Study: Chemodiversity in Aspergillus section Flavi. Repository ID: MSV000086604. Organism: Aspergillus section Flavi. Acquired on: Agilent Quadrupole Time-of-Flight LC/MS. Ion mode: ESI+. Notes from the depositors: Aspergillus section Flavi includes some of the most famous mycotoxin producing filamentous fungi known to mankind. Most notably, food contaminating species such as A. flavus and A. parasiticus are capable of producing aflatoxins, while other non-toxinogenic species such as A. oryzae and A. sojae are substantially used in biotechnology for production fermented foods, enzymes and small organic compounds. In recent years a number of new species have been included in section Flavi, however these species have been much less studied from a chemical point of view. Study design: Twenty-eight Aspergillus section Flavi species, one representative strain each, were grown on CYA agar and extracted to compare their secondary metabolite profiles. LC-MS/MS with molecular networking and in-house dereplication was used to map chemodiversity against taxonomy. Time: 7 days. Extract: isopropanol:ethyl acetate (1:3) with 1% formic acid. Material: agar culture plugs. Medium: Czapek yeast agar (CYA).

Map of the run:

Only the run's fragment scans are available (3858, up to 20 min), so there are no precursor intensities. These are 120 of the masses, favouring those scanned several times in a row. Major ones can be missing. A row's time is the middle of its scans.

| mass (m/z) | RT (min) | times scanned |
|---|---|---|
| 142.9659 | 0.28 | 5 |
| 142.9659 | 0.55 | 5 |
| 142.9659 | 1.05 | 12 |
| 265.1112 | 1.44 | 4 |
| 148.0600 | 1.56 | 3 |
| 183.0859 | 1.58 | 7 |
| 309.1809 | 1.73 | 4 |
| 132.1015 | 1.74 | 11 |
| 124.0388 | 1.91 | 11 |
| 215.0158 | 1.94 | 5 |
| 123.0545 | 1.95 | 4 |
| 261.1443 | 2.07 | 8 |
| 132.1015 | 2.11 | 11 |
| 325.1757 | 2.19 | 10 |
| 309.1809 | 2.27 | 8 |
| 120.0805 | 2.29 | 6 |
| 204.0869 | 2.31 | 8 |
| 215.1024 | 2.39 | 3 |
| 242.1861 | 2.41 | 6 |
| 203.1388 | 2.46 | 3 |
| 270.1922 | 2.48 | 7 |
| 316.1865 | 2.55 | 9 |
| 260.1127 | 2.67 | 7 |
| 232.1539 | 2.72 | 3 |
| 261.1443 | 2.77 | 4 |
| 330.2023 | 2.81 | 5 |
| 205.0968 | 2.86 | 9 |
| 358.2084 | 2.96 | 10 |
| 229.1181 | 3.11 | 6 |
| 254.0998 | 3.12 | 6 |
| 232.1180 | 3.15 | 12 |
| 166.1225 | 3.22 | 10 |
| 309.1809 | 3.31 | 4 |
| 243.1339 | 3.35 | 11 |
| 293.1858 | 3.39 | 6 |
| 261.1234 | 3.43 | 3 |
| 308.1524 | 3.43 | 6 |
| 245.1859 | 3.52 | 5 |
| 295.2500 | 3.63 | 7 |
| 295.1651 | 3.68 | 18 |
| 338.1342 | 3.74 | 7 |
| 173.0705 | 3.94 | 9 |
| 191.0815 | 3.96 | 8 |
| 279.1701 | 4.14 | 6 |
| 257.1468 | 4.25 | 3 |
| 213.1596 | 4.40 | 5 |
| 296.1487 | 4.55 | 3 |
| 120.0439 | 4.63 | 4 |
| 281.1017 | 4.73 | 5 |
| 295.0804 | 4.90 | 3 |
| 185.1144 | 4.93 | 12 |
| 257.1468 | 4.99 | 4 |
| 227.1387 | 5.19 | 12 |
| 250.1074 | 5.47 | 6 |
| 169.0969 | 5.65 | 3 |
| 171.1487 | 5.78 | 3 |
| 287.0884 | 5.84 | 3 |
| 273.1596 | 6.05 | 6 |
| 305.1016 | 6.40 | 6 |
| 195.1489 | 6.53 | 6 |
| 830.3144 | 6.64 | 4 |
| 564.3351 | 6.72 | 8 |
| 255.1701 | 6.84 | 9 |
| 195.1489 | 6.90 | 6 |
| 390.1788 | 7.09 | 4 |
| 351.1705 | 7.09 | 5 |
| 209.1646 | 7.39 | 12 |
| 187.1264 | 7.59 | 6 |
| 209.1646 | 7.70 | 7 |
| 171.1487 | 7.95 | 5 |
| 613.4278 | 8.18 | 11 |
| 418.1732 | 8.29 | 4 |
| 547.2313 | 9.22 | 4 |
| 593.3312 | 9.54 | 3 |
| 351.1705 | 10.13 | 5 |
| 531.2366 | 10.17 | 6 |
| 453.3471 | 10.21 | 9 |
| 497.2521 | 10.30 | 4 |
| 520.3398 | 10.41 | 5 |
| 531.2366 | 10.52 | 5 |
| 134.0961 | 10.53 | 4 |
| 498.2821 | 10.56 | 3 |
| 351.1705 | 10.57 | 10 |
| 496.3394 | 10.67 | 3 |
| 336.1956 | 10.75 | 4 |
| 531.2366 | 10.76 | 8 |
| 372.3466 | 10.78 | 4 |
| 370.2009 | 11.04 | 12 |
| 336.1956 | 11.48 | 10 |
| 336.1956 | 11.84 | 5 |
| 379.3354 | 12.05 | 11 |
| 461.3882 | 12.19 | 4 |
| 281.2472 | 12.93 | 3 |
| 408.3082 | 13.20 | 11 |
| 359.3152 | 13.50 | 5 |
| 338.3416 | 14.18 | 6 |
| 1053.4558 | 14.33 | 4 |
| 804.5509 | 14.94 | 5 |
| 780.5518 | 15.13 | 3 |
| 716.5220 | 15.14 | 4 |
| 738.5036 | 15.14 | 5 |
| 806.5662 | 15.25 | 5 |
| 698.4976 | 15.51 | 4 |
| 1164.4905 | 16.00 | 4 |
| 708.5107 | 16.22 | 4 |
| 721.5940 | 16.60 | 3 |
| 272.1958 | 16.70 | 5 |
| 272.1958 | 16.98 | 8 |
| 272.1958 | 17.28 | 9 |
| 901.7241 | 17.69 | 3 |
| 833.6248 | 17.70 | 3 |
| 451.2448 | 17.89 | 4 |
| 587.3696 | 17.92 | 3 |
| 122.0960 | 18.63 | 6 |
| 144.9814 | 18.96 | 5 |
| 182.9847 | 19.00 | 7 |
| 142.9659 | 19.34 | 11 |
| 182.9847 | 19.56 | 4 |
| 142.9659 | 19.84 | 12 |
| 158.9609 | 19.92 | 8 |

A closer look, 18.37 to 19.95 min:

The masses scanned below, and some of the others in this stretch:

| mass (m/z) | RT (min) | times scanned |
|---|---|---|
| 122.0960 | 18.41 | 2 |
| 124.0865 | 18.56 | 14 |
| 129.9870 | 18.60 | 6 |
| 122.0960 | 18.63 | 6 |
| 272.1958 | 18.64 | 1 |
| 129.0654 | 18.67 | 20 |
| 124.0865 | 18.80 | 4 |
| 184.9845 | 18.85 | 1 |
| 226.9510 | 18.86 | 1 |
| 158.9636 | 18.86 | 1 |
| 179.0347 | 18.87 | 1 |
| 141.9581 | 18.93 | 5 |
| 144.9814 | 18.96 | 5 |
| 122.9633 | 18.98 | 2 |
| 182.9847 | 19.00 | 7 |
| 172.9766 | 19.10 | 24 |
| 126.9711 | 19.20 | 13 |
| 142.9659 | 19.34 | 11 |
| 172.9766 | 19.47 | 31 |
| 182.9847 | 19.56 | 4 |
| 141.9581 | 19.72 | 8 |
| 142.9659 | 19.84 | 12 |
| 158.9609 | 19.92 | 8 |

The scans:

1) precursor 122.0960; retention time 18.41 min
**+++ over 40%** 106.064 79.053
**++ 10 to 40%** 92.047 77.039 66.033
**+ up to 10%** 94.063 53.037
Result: Ion formula C8H12N+; adduct and structure open. This scan alone may not settle the call.

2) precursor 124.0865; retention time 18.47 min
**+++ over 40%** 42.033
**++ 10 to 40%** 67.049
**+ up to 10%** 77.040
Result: Ion C6H10N3+, likely [M+H]+ of C6H9N3; structure open. (p = 0.82).
Peak assignments: 42.033 = C2H4N+ (loss of C4H6N2)
Ranked candidates for C6H9N3 [M+H]+: 2,4,6-trimethyl-1,3,5-triazine, Cc1nc(C)nc(C)n1 (0.18); none of these (0.82)

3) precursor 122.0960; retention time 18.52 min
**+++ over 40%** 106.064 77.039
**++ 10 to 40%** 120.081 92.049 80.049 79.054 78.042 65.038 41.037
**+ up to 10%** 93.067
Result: Ion C8H12N+, likely [M+H]+ of C8H11N; structure open. (p = 0.95).
Peak assignments: 106.064 = C7H8N+ (loss of CH4); 92.049 = C6H6N+ (loss of C2H6); 80.049 = C5H6N+ (loss of C3H6); 79.054 = C6H7+ (loss of C2H5N); 77.039 = C6H5+ (loss of C2H7N); 65.038 = C5H5+ (loss of C3H7N); 41.037 = C3H5+ (loss of C5H7N)
Ranked candidates for C8H11N [M+H]+: 2,4,6-Trimethylpyridine, Cc1cc(C)nc(C)c1 (0.28); 2,3,6-trimethylpyridine, Cc1ccc(C)c(C)n1 (0.06); 2,3,5-Trimethylpyridine, Cc1cnc(C)c(C)c1 (0.04); none of these (0.62)

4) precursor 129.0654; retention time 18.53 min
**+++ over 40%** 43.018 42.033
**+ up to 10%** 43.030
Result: Best ion formula, uncertain: C5H9N2O2+. (p = 0.73).
Peak assignments: 43.018 = C2H3O+ (loss of C3H6N2O); 42.033 = C2H4N+ (loss of C3H5NO2)

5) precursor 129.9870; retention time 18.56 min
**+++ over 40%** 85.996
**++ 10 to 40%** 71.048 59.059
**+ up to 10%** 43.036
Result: Precursor loses CO2 to 85.996.

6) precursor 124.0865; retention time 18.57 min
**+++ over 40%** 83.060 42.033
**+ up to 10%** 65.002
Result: Ion formula C6H10N3+; adduct and structure open. (p = 0.98).
Peak assignments: 83.060 = C4H7N2+ (loss of C2H3N); 42.033 = C2H4N+ (loss of C4H6N2)

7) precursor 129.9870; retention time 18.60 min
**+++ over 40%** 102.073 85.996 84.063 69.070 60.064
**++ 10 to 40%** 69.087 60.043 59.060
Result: Precursor loses CO2 to 85.996.

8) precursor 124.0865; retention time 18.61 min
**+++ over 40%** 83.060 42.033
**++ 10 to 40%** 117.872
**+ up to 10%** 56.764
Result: Ion formula C6H10N3+; adduct and structure open. (p = 1.00).
Peak assignments: 83.060 = C4H7N2+ (loss of C2H3N); 42.033 = C2H4N+ (loss of C4H6N2)

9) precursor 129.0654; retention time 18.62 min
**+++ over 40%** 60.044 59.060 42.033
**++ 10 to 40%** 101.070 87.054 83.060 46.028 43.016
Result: Ion formula C5H9N2O2+; adduct and structure open. (p = 1.00).
Peak assignments: 101.070 = C4H9N2O+ (loss of CO); 87.054 = C3H7N2O+ (loss of C2H2O); 83.060 = C4H7N2+ (loss of CH2O2); 60.044 = C2H6NO+ (loss of C3H3NO); 59.060 = C2H7N2+ (loss of C3H2O2); 46.028 = CH4NO+ (loss of C4H5NO); 42.033 = C2H4N+ (loss of C3H5NO2)

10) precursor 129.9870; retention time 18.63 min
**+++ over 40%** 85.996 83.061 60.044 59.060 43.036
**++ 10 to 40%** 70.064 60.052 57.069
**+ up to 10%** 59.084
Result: Precursor loses CO2 to 85.996.

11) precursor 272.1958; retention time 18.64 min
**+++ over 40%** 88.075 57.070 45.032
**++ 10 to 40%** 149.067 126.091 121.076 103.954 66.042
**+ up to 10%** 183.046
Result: Candidate ion formulas, none certain: C13H26N3O3+ 0.42. Small ions: 88.075 C4H10NO+, 57.070 C4H9+, 45.032 C2H5O+.

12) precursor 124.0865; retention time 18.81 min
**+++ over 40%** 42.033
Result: Ion C6H10N3+, likely [M+H]+ of C6H9N3; structure open. This scan alone may not settle the call. (p = 0.93).
Peak assignments: 42.033 = C2H4N+ (loss of C4H6N2)
Ranked candidates for C6H9N3 [M+H]+: 2,4,6-trimethyl-1,3,5-triazine, Cc1nc(C)nc(C)n1 (0.14); Cyanomethine, Cc1cc(N)nc(C)n1 (0.08); 2,5-dimethylpyrimidin-4-amine, Cc1ncc(C)c(N)n1 (0.03); none of these (0.75)

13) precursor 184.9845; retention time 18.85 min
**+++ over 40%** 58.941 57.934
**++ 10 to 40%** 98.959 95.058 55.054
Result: Likely inorganic or metal-containing ion. (p = 0.80)

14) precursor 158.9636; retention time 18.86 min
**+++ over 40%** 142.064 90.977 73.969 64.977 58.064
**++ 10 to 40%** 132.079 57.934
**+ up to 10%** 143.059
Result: Likely salt cluster ion. This scan alone may not settle the call. (p = 0.62)

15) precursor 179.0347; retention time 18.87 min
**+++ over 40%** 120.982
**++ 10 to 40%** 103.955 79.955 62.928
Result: Likely inorganic or metal-containing ion. (p = 0.80)

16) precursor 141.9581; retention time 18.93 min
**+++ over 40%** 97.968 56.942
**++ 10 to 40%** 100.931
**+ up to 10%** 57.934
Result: Likely inorganic or metal-containing ion. (p = 0.80)

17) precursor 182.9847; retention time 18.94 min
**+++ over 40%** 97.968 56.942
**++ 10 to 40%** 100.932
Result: Likely iron adduct ion: FeC5H7N2O2+. (p = 0.81)

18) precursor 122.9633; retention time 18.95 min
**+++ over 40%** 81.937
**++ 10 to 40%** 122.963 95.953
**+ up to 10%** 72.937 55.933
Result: Likely inorganic or metal-containing ion. (p = 0.80)

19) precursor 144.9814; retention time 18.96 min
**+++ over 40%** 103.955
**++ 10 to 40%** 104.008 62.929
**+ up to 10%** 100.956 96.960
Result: Likely inorganic or metal-containing ion. (p = 0.80)

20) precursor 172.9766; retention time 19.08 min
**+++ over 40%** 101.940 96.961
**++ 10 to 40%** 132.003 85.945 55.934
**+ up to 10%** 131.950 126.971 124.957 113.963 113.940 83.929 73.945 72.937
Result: Likely inorganic or metal-containing ion. (p = 0.80)

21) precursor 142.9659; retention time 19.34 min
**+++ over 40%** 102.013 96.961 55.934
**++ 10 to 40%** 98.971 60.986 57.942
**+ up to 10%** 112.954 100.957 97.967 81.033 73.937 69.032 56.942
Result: Best ion formula, uncertain: C3H5Cl2O2+. Some main peaks are unassigned, so the spectrum may be mixed.

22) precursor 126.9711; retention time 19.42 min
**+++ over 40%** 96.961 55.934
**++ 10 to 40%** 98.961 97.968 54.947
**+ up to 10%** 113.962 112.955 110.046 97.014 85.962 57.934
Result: Likely inorganic or metal-containing ion. (p = 0.80)

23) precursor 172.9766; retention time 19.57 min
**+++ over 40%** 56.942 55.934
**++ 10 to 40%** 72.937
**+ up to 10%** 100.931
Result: Likely inorganic or metal-containing ion. (p = 0.80)

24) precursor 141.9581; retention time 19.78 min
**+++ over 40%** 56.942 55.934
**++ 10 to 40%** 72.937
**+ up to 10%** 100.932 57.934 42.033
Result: Likely inorganic or metal-containing ion. (p = 0.80)

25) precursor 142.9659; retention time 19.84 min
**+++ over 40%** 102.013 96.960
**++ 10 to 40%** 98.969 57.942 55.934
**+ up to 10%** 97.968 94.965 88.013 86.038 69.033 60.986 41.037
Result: Tentatively Dalapon, CC(Cl)(Cl)C(=O)O or a related isomer (C3H4Cl2O2, [M+H]+). (p = 0.58). Class: Carboxylic acids and derivatives.
Peak assignments: 96.960 = C2H3Cl2+ (loss of CH2O2)
Ranked candidates for C3H4Cl2O2 [M+H]+: Dalapon, CC(Cl)(Cl)C(=O)O (0.19); none of these (0.81)

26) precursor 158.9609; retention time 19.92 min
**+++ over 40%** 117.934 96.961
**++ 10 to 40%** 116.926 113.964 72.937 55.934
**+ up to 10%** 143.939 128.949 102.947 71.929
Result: Likely inorganic or metal-containing ion. (p = 0.80)

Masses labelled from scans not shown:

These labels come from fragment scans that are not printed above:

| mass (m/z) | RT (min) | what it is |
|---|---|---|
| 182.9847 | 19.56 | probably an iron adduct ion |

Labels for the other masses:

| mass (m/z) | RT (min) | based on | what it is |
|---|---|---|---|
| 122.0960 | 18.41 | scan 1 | probably C8H12N+ |
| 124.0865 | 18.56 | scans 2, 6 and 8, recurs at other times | probably C6H9N3 [M+H]+ (perhaps background, or a peak's tail) |
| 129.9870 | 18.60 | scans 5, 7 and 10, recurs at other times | unassigned (perhaps background, or a peak's tail) |
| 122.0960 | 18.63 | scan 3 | probably C8H11N [M+H]+ |
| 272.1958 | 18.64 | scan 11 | unassigned |
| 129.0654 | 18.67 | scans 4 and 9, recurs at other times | tentatively C5H9N2O2+ (perhaps background, or a peak's tail) |
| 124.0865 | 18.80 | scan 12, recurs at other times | probably C6H9N3 [M+H]+ (perhaps background, or a peak's tail) |
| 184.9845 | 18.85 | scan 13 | probably an inorganic or metal-containing ion |
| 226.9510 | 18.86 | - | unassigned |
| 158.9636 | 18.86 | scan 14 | probably a salt cluster ion |
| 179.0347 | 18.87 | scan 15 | probably an inorganic or metal-containing ion |
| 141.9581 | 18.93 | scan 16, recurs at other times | probably an inorganic or metal-containing ion (perhaps background, or a peak's tail) |
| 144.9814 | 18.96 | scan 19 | probably an inorganic or metal-containing ion |
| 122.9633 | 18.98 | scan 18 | probably an inorganic or metal-containing ion |
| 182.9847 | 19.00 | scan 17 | probably an iron adduct ion |
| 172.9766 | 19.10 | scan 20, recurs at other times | probably an inorganic or metal-containing ion (perhaps background, or a peak's tail) |
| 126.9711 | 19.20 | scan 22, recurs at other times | probably an inorganic or metal-containing ion (perhaps background, or a peak's tail) |
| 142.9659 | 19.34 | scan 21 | tentatively C3H5Cl2O2+ (the spectrum may be mixed) |
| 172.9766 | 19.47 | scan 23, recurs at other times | probably an inorganic or metal-containing ion (perhaps background, or a peak's tail) |
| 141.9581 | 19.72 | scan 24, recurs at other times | probably an inorganic or metal-containing ion (perhaps background, or a peak's tail) |
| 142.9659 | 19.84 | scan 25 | tentatively Dalapon or an isomer, C3H4Cl2O2 [M+H]+ |
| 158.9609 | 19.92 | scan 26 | probably an inorganic or metal-containing ion |